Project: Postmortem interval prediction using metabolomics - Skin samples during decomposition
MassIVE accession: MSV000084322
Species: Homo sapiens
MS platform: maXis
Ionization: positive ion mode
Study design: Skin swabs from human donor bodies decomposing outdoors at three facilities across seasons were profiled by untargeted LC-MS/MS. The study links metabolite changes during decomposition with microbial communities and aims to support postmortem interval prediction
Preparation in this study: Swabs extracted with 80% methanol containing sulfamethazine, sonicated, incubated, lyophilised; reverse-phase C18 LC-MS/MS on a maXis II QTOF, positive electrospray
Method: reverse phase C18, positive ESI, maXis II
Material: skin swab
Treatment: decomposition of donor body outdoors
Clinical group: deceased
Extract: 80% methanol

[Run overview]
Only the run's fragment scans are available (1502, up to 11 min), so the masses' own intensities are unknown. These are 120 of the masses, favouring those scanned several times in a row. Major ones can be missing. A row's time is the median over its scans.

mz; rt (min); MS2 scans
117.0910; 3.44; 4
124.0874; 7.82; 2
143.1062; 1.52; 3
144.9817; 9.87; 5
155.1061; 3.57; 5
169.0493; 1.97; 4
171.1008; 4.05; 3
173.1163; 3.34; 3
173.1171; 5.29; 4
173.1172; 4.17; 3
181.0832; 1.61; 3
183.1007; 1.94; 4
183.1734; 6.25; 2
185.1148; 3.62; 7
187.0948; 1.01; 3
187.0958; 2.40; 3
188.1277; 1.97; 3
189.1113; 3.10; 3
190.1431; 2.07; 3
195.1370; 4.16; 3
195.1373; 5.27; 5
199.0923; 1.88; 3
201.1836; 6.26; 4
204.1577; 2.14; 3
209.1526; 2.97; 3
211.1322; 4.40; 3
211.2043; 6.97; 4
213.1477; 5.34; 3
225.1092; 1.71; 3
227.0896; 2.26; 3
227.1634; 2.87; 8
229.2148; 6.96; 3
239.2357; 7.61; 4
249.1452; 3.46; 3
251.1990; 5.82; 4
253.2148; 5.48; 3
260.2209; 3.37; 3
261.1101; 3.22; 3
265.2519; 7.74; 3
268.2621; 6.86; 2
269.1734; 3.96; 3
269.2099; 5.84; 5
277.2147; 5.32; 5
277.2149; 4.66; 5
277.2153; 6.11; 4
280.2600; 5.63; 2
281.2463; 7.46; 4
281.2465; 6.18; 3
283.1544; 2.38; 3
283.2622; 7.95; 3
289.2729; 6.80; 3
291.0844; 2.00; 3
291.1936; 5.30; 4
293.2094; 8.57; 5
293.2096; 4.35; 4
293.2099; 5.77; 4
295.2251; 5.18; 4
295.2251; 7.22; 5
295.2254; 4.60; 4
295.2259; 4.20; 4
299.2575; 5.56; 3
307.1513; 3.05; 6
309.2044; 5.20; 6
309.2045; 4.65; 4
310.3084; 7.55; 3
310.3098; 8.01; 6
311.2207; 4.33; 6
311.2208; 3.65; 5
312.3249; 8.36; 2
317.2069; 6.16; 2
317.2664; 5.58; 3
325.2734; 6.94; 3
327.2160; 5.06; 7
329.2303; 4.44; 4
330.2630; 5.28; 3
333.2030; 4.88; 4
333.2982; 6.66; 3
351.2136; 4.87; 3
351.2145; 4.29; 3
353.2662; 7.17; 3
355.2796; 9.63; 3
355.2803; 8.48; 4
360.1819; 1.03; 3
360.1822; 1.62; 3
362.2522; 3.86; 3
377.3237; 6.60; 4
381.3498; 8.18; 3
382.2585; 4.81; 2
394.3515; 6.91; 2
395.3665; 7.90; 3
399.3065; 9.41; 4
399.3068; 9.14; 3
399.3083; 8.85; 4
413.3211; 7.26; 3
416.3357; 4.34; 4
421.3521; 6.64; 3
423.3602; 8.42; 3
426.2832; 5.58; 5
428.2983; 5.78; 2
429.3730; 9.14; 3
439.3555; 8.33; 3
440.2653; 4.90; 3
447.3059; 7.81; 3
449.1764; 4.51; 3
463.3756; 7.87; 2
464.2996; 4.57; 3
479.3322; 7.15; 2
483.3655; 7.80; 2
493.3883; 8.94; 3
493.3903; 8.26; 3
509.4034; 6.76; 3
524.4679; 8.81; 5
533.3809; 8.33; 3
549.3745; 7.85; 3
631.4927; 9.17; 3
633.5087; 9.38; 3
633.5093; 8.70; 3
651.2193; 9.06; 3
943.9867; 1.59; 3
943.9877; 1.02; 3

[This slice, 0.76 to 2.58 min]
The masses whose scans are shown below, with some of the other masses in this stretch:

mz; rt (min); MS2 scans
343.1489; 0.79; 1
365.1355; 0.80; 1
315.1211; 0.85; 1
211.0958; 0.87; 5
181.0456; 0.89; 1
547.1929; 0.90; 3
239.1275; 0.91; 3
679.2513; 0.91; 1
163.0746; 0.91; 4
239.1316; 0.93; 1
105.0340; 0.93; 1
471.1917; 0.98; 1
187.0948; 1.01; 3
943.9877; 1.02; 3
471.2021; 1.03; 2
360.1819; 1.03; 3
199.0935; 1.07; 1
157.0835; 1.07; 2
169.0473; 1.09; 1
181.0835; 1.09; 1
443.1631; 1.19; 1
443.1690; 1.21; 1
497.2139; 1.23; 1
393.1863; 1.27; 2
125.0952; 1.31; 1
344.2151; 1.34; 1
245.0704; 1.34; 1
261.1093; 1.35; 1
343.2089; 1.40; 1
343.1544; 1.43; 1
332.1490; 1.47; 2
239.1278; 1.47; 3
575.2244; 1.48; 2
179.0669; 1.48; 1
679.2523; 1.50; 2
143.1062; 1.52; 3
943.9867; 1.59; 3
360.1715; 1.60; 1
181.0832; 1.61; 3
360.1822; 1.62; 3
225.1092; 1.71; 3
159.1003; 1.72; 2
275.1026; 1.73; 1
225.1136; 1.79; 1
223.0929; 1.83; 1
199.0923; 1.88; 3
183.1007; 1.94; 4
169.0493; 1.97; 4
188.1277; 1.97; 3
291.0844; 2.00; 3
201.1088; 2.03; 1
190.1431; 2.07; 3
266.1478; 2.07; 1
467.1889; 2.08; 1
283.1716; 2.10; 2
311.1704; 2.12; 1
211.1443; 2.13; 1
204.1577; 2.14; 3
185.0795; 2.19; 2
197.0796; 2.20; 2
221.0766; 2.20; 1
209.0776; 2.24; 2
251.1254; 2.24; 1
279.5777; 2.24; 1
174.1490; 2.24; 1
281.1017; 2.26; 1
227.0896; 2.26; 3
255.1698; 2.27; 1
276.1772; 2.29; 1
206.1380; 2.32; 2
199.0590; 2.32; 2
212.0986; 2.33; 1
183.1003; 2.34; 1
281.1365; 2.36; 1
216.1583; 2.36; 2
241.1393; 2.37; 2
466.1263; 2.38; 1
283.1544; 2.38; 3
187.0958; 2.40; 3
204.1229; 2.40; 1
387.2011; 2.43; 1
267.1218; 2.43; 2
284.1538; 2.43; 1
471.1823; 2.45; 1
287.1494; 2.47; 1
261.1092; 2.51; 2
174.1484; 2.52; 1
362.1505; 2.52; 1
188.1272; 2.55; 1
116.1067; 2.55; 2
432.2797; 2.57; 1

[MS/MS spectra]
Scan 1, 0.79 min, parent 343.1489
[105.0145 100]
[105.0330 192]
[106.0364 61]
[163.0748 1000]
[M+H]+ of C20H22O5; a weak lead is Di(propylene glycol) dibenzoate, CC(COCC(C)OC(=O)c1ccccc1)OC(=O)c1ccccc1 or something close to it. This scan alone may not settle the call.
Fragment ions:
m/z 163.0748 C10H11O2+
m/z 105.0330 C7H5O+
Possible structures for C20H22O5 [M+H]+ (probability):
Di(propylene glycol) dibenzoate, CC(COCC(C)OC(=O)c1ccccc1)OC(=O)c1ccccc1 (0.44)
2-(2-benzoyloxypropoxy)propyl benzoate, CC(COC(=O)c1ccccc1)OCC(C)OC(=O)c1ccccc1 (0.09)
3-(3-benzoyloxypropoxy)propyl benzoate, O=C(OCCCOCCCOC(=O)c1ccccc1)c1ccccc1 (0.05)
none of these (0.42)

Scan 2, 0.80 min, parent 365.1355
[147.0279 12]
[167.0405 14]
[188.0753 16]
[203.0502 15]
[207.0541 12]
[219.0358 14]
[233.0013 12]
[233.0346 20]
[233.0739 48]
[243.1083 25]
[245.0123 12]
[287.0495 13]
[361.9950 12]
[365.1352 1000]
Best ion formula, uncertain: C20H22NaO5+. Another ion of the same compound would help confirm this.

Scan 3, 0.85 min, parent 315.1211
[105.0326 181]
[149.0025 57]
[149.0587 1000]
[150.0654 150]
Likely Diethylene glycol dibenzoate, O=C(OCCOCCOC(=O)c1ccccc1)c1ccccc1 (C18H18O5, [M+H]+). This scan alone may not settle the call.
Fragment ions:
m/z 149.0587 C9H9O2+ (*CCOC(=O)c1ccccc1)
m/z 105.0326 C7H5O+ benzoyl
Possible structures for C18H18O5 [M+H]+ (probability):
Diethylene glycol dibenzoate, O=C(OCCOCCOC(=O)c1ccccc1)c1ccccc1 (0.87)
none of these (0.13)

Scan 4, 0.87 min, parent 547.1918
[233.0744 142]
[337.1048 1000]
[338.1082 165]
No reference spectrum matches. Tentative formulas, best first: C26H31N2O11+ 0.08.

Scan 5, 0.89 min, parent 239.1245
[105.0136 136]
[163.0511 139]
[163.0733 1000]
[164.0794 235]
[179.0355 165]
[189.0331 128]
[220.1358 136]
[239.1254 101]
Best ion formula, uncertain: C13H19O4+. This scan alone may not settle the call. Much of the strong signal is not assigned to this ion.

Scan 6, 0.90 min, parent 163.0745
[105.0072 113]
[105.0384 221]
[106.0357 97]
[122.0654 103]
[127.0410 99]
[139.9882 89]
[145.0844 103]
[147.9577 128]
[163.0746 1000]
Composition C10H11O2+; not identified further. This scan alone may not settle the call.

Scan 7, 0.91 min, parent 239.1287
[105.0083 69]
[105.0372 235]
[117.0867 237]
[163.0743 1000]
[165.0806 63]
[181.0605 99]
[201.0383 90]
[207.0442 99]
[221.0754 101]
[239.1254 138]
C13H19O4+; most likely C13H18O4 as [M+H]+. No structure assigned. Likely class: Benzene and substituted derivatives. This scan alone may not settle the call.
Fragment ions:
m/z 239.1254 C13H19O4+ (precursor)
m/z 163.0743 C10H11O2+

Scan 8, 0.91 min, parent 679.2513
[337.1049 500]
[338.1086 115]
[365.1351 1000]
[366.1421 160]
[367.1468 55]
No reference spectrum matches. Tentative formulas, best first: C33H43O15+ 0.10.

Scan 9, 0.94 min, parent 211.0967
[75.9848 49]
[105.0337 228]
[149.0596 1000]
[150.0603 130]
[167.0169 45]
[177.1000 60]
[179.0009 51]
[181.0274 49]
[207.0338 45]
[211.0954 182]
Likely 2-(2-Hydroxyethoxy)ethyl benzoate, O=C(OCCOCCO)c1ccccc1 (C11H14O4, [M+H]+). Likely class: Benzene and substituted derivatives. This scan alone may not settle the call.
Fragment ions:
m/z 211.0954 C11H15O4+ (precursor)
m/z 149.0596 C9H9O2+ (*CCOC(=O)c1ccccc1)
m/z 105.0337 C7H5O+ benzoyl
Possible structures for C11H14O4 [M+H]+ (probability):
2-(2-Hydroxyethoxy)ethyl benzoate, O=C(OCCOCCO)c1ccccc1 (0.74)
none of these (0.26)

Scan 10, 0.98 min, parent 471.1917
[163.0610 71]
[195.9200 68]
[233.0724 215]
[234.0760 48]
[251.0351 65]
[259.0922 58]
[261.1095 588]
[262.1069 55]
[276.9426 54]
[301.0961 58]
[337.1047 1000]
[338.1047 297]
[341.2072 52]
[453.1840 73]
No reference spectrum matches. Tentative formulas, best first: C25H31N2O5S+ 0.12.

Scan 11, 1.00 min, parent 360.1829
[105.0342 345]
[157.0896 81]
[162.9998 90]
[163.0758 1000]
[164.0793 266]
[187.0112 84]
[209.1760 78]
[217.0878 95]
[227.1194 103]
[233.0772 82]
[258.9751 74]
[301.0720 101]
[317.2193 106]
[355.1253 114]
[M+NH4]+ of C20H22O5; a weak lead is Di(propylene glycol) dibenzoate, CC(COCC(C)OC(=O)c1ccccc1)OC(=O)c1ccccc1 or something close to it. This scan alone may not settle the call.
Fragment ions:
m/z 217.0878 C13H13O3+
m/z 163.0758 C10H11O2+
m/z 105.0342 C7H5O+
Possible structures for C20H22O5 [M+NH4]+ (probability):
Di(propylene glycol) dibenzoate, CC(COCC(C)OC(=O)c1ccccc1)OC(=O)c1ccccc1 (0.26)
2-(2-benzoyloxypropoxy)propyl benzoate, CC(COC(=O)c1ccccc1)OCC(C)OC(=O)c1ccccc1 (0.09)
2-(1-benzoyloxypropan-2-yloxy)propyl benzoate, CC(COC(=O)c1ccccc1)OC(C)COC(=O)c1ccccc1 (0.08)
3-(3-benzoyloxypropoxy)propyl benzoate, O=C(OCCCOCCCOC(=O)c1ccccc1)c1ccccc1 (0.06)
none of these (0.51)

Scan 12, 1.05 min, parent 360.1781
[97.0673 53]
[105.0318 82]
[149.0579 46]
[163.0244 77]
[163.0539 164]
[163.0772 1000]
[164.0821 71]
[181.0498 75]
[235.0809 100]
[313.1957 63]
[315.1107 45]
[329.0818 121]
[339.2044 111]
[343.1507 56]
[M+NH4]+ of C20H22O5; a weak lead is Di(propylene glycol) dibenzoate, CC(COCC(C)OC(=O)c1ccccc1)OC(=O)c1ccccc1 or something close to it. This scan alone may not settle the call.
Fragment ions:
m/z 343.1507 C20H23O5+
m/z 181.0498 C9H9O4+
m/z 163.0772 C10H11O2+
m/z 163.0539 C13H7+
m/z 105.0318 C7H5O+
Possible structures for C20H22O5 [M+NH4]+ (probability):
Di(propylene glycol) dibenzoate, CC(COCC(C)OC(=O)c1ccccc1)OC(=O)c1ccccc1 (0.26)
2-(2-benzoyloxypropoxy)propyl benzoate, CC(COC(=O)c1ccccc1)OCC(C)OC(=O)c1ccccc1 (0.09)
2-(1-benzoyloxypropan-2-yloxy)propyl benzoate, CC(COC(=O)c1ccccc1)OC(C)COC(=O)c1ccccc1 (0.08)
3-(3-benzoyloxypropoxy)propyl benzoate, O=C(OCCCOCCCOC(=O)c1ccccc1)c1ccccc1 (0.06)
none of these (0.51)

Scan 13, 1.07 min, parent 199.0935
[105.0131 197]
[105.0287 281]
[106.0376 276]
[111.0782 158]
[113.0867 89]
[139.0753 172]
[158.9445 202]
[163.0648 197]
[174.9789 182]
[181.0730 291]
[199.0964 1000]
Best ion formula, uncertain: C8H16NaO4+. Another ion of the same compound would help confirm this.

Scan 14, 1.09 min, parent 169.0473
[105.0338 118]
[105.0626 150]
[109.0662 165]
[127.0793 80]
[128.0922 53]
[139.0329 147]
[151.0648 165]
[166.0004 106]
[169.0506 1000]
Best ion formula, uncertain: C8H9O4+. This scan alone may not settle the call.

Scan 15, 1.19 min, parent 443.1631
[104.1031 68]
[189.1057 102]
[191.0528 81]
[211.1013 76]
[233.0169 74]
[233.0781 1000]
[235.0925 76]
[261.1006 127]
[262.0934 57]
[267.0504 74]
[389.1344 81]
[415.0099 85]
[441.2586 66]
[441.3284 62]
Best ion formula, uncertain: C22H28NaO8+. This scan alone may not settle the call.
Fragment ions:
m/z 235.0925 C11H16NaO4+
m/z 233.0781 C11H14NaO4+
m/z 191.0528 C5H12NaO6+

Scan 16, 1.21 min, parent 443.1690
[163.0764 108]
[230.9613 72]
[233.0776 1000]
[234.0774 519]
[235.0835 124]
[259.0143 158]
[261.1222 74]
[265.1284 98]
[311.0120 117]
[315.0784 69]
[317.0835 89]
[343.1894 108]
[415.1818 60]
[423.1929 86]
Composition C22H28NaO8+; not identified further. This scan alone may not settle the call.
Fragment ions:
m/z 265.1284 C11H21O7+
m/z 233.0776 C11H14NaO4+
m/z 163.0764 C10H11O2+

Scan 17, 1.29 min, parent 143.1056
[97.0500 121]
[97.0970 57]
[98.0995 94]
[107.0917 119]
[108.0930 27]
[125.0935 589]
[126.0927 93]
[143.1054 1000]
Composition C8H15O2+; not identified further. This scan alone may not settle the call.

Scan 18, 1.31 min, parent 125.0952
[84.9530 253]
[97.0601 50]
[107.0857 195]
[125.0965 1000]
Composition C8H13O+; not identified further. This scan alone may not settle the call.

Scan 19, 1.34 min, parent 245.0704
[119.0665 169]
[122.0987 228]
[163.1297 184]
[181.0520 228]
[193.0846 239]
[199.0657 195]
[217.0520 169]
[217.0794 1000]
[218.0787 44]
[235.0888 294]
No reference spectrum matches. Tentative formulas, best first: C14H14O2P+ 0.11; C13H10FN2O2+ 0.11. Neutral losses: CH2O2 to 199.0657.

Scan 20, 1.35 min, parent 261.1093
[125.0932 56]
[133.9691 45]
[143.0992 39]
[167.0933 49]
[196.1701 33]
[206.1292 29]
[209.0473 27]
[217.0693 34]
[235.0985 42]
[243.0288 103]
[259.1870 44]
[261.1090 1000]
Composition C13H18NaO4+; not identified further. Another ion of the same compound would help confirm this.

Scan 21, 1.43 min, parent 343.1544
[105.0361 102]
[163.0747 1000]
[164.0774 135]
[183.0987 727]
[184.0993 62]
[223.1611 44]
Likely Di(propylene glycol) dibenzoate, CC(COCC(C)OC(=O)c1ccccc1)OC(=O)c1ccccc1 (C20H22O5, [M+H]+). This scan alone may not settle the call.
Fragment ions:
m/z 163.0747 C10H11O2+ (*CC(C)OC(=O)c1ccccc1)
Possible structures for C20H22O5 [M+H]+ (probability):
Di(propylene glycol) dibenzoate, CC(COCC(C)OC(=O)c1ccccc1)OC(=O)c1ccccc1 (0.74)
none of these (0.26)

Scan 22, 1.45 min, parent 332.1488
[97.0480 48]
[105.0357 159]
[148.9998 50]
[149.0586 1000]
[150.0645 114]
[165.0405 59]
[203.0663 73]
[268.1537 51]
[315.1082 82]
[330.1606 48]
Composition C18H22NO5+; not identified further. This scan alone may not settle the call.
Fragment ions:
m/z 149.0586 C9H9O2+

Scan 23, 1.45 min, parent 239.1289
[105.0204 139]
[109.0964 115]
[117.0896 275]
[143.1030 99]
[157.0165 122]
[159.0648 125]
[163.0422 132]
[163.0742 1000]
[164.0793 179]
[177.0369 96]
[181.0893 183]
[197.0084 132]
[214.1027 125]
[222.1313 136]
C13H19O4+; most likely C13H18O4 as [M+H]+. No structure assigned. Likely class: Benzene and substituted derivatives. This scan alone may not settle the call.
Fragment ions:
m/z 163.0742 C10H11O2+
m/z 159.0648 C7H11O4+
m/z 117.0896 C6H13O2+

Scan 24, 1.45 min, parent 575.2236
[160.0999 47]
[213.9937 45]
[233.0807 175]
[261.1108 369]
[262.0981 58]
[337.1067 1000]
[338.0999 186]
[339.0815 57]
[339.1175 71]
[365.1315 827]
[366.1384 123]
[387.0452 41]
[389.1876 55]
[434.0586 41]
C31H36NaO9+; most likely C31H36O9 as [M+Na]+. No structure assigned. This scan alone may not settle the call.
Fragment ions:
m/z 387.0452 C20H12NaO7+
m/z 339.1175 C18H20NaO5+
m/z 339.0815 C17H16NaO6+

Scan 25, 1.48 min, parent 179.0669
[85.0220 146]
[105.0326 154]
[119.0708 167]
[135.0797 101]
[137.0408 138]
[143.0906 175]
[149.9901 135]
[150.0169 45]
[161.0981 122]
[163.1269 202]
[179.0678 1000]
Best ion formula, uncertain: C8H12NaO3+. Another ion of the same compound would help confirm this.

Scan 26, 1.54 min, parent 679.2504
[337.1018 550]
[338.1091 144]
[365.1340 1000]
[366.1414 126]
Best ion formula, uncertain: C35H35N8O5S+. This scan alone may not settle the call.
Possible structures for C35H34N8O5S [M+H]+ (probability):
[C-]#[N+]C(=Cc1cc2c(s1)-c1ccc(N(C)CCOC(=O)NCc3ccc(COc4nc(N)nc5nc[nH]c45)cc3)cc1C2(C)C)C(=O)OC (0.17)
COC(=O)C(C#N)=Cc1cc2c(s1)-c1ccc(N(C)CCOC(=O)NCc3ccc(COc4nc(N)nc5nc[nH]c45)cc3)cc1C2(C)C (0.08)
none of these (0.75)

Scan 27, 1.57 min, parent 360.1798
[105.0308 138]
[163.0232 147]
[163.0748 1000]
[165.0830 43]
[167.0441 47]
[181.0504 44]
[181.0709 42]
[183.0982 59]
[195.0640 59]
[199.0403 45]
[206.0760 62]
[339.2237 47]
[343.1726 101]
[M+NH4]+ of C20H22O5; a weak lead is Di(propylene glycol) dibenzoate, CC(COCC(C)OC(=O)c1ccccc1)OC(=O)c1ccccc1 or something close to it. This scan alone may not settle the call.
Fragment ions:
m/z 199.0403 C12H7O3+
m/z 195.0640 C10H11O4+
m/z 181.0504 C9H9O4+
m/z 163.0748 C10H11O2+
Possible structures for C20H22O5 [M+NH4]+ (probability):
Di(propylene glycol) dibenzoate, CC(COCC(C)OC(=O)c1ccccc1)OC(=O)c1ccccc1 (0.26)
2-(2-benzoyloxypropoxy)propyl benzoate, CC(COC(=O)c1ccccc1)OCC(C)OC(=O)c1ccccc1 (0.09)
2-(1-benzoyloxypropan-2-yloxy)propyl benzoate, CC(COC(=O)c1ccccc1)OC(C)COC(=O)c1ccccc1 (0.08)
3-(3-benzoyloxypropoxy)propyl benzoate, O=C(OCCCOCCCOC(=O)c1ccccc1)c1ccccc1 (0.06)
none of these (0.51)

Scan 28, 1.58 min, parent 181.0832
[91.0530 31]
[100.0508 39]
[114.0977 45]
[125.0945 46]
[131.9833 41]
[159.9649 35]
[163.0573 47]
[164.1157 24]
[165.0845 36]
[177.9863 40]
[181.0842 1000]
Best ion formula, uncertain: C8H14NaO3+. Another ion of the same compound would help confirm this.

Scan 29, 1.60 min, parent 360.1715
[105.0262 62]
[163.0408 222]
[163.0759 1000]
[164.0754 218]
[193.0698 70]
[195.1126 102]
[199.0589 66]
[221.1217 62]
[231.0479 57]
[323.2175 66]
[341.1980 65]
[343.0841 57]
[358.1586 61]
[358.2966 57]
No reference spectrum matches. Tentative formulas, best first: C19H26N3O2S+ 0.10.

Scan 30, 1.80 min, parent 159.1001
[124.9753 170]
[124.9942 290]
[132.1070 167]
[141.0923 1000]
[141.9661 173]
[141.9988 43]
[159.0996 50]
C8H15O3+; most likely C8H14O3 as [M+H]+. No structure assigned. This scan alone may not settle the call.
Fragment ions:
m/z 141.0923 C8H13O2+

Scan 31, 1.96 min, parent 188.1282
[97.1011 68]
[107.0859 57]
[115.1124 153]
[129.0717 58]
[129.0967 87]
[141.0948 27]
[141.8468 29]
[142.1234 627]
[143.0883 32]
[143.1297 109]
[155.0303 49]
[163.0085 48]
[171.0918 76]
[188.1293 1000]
C9H18NO3+; most likely C9H17NO3 as [M+H]+. No structure assigned.
Fragment ions:
m/z 188.1293 C9H18NO3+ (precursor)
m/z 142.1234 C8H16NO+
m/z 115.1124 C7H15O+
m/z 107.0859 C8H11+
m/z 97.1011 C7H13+

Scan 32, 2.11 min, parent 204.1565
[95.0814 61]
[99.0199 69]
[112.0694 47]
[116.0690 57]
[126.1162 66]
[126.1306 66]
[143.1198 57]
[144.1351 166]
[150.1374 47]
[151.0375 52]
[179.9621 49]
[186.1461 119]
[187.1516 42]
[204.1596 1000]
Composition C10H22NO3+; not identified further. This scan alone may not settle the call.

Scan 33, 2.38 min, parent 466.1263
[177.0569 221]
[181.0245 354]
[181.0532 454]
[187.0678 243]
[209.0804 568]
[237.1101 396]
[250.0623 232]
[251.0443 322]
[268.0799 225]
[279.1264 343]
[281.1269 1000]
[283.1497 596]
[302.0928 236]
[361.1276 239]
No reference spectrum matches. Tentative formulas, best first: C20H24N3O8S+ 0.21.

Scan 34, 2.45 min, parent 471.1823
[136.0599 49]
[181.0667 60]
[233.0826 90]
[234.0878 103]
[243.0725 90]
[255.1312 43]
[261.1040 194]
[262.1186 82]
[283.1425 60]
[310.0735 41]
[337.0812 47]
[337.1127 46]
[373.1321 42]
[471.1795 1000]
Best ion formula, uncertain: C20H32NaO11+. This spectrum alone may not be enough to confirm it.

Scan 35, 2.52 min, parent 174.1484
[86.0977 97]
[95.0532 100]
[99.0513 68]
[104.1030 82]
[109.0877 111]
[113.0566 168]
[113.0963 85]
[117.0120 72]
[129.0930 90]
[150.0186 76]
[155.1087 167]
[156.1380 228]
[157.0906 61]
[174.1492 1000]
C9H20NO2+; most likely C9H19NO2 as [M+H]+. No structure assigned.

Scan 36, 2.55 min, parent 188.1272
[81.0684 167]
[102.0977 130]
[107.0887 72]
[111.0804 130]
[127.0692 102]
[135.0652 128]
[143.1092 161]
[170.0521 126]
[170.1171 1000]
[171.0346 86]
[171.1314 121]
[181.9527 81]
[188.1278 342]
C9H18NO3+; most likely C9H17NO3 as [M+H]+. No structure assigned.
Fragment ions:
m/z 188.1278 C9H18NO3+ (precursor)
m/z 170.1171 C9H16NO2+
m/z 111.0804 C7H11O+
m/z 81.0684 C6H9+
Possible structures for C9H17NO3 [M+H]+ (probability):
8-amino-7-oxononanoic acid, CC(N)C(=O)CCCCCC(=O)O (0.17)
none of these (0.83)

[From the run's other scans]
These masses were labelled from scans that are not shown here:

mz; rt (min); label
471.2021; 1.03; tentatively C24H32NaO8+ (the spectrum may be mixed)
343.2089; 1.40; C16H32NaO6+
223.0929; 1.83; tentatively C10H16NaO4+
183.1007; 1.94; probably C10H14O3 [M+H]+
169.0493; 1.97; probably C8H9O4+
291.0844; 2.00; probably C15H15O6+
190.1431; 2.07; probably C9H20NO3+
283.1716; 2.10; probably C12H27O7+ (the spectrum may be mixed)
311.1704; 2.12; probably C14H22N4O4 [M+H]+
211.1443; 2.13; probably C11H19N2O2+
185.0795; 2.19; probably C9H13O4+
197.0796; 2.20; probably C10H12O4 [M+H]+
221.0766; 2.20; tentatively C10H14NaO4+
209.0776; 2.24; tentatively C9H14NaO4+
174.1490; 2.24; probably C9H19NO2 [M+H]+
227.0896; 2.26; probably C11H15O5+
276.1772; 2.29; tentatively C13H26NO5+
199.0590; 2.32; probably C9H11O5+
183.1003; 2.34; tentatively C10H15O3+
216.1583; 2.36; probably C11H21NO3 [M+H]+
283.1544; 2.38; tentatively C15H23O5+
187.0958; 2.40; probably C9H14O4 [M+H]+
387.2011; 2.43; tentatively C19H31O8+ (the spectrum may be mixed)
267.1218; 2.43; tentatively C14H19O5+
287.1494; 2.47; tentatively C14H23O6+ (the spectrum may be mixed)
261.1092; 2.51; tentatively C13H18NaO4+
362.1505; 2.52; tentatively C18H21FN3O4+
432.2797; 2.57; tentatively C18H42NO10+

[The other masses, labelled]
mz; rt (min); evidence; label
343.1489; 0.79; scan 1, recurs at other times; tentatively Di(propylene glycol) dibenzoate or an isomer, C20H22O5 [M+H]+, usually a lab contaminant (perhaps background, or a peak's tail)
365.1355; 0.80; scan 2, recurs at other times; tentatively C20H22NaO5+ (perhaps background, or a peak's tail)
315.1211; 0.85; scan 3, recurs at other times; likely Diethylene glycol dibenzoate, C18H18O5 [M+H]+, usually a lab contaminant (perhaps background, or a peak's tail)
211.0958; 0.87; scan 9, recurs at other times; likely 2-(2-Hydroxyethoxy)ethyl benzoate, C11H14O4 [M+H]+, usually a lab contaminant (perhaps background, or a peak's tail)
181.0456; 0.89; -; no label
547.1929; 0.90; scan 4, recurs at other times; no label (perhaps background, or a peak's tail)
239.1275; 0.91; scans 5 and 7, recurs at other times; probably C13H18O4 [M+H]+ (perhaps background, or a peak's tail)
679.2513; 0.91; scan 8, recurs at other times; no label (perhaps background, or a peak's tail)
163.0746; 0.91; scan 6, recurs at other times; probably C10H11O2+ (perhaps background, or a peak's tail)
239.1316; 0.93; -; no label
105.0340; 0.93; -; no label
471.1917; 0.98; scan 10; no label
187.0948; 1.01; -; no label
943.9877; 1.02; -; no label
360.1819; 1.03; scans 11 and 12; tentatively Di(propylene glycol) dibenzoate or an isomer, C20H22O5 [M+NH4]+, usually a lab contaminant
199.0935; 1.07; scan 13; tentatively C8H16NaO4+
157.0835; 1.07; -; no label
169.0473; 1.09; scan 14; tentatively C8H9O4+
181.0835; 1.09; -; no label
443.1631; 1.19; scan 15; tentatively C22H28NaO8+
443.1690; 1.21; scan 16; probably C22H28NaO8+
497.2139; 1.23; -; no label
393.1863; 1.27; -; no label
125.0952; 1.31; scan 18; probably C8H13O+
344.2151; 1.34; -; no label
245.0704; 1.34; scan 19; no label
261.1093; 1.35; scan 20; probably C13H18NaO4+
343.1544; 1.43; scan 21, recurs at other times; likely Di(propylene glycol) dibenzoate, C20H22O5 [M+H]+, usually a lab contaminant (perhaps background, or a peak's tail)
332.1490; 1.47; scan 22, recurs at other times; probably C18H22NO5+ (perhaps background, or a peak's tail)
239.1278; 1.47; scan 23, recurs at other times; probably C13H18O4 [M+H]+ (perhaps background, or a peak's tail)
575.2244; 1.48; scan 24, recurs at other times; probably C31H36O9 [M+Na]+ (perhaps background, or a peak's tail)
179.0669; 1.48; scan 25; tentatively C8H12NaO3+
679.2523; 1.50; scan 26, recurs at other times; tentatively C35H35N8O5S+ (perhaps background, or a peak's tail)
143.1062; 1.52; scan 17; probably C8H15O2+
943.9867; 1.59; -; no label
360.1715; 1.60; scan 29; no label
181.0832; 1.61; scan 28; tentatively C8H14NaO3+
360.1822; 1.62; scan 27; tentatively Di(propylene glycol) dibenzoate or an isomer, C20H22O5 [M+NH4]+, usually a lab contaminant
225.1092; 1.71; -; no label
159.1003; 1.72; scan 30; probably C8H14O3 [M+H]+
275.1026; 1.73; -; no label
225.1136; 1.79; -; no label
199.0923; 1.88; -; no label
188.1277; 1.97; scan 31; probably C9H17NO3 [M+H]+
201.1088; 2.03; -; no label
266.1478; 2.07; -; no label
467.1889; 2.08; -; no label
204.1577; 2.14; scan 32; probably C10H22NO3+
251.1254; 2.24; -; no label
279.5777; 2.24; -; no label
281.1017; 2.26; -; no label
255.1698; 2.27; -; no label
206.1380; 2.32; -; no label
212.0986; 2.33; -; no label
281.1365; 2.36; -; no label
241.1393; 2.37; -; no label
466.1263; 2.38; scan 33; no label
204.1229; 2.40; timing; probably [M+NH4]+ of the molecule that gives 187.0958 (C9H14O4)
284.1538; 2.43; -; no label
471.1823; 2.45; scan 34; tentatively C20H32NaO11+
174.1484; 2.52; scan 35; probably C9H19NO2 [M+H]+
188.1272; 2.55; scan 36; probably C9H17NO3 [M+H]+
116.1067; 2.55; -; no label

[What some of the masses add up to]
- At 2.40 min, 2 masses probably come from one molecule, C9H14O4: 187.0958 [M+H]+ and 204.1229 [M+NH4]+.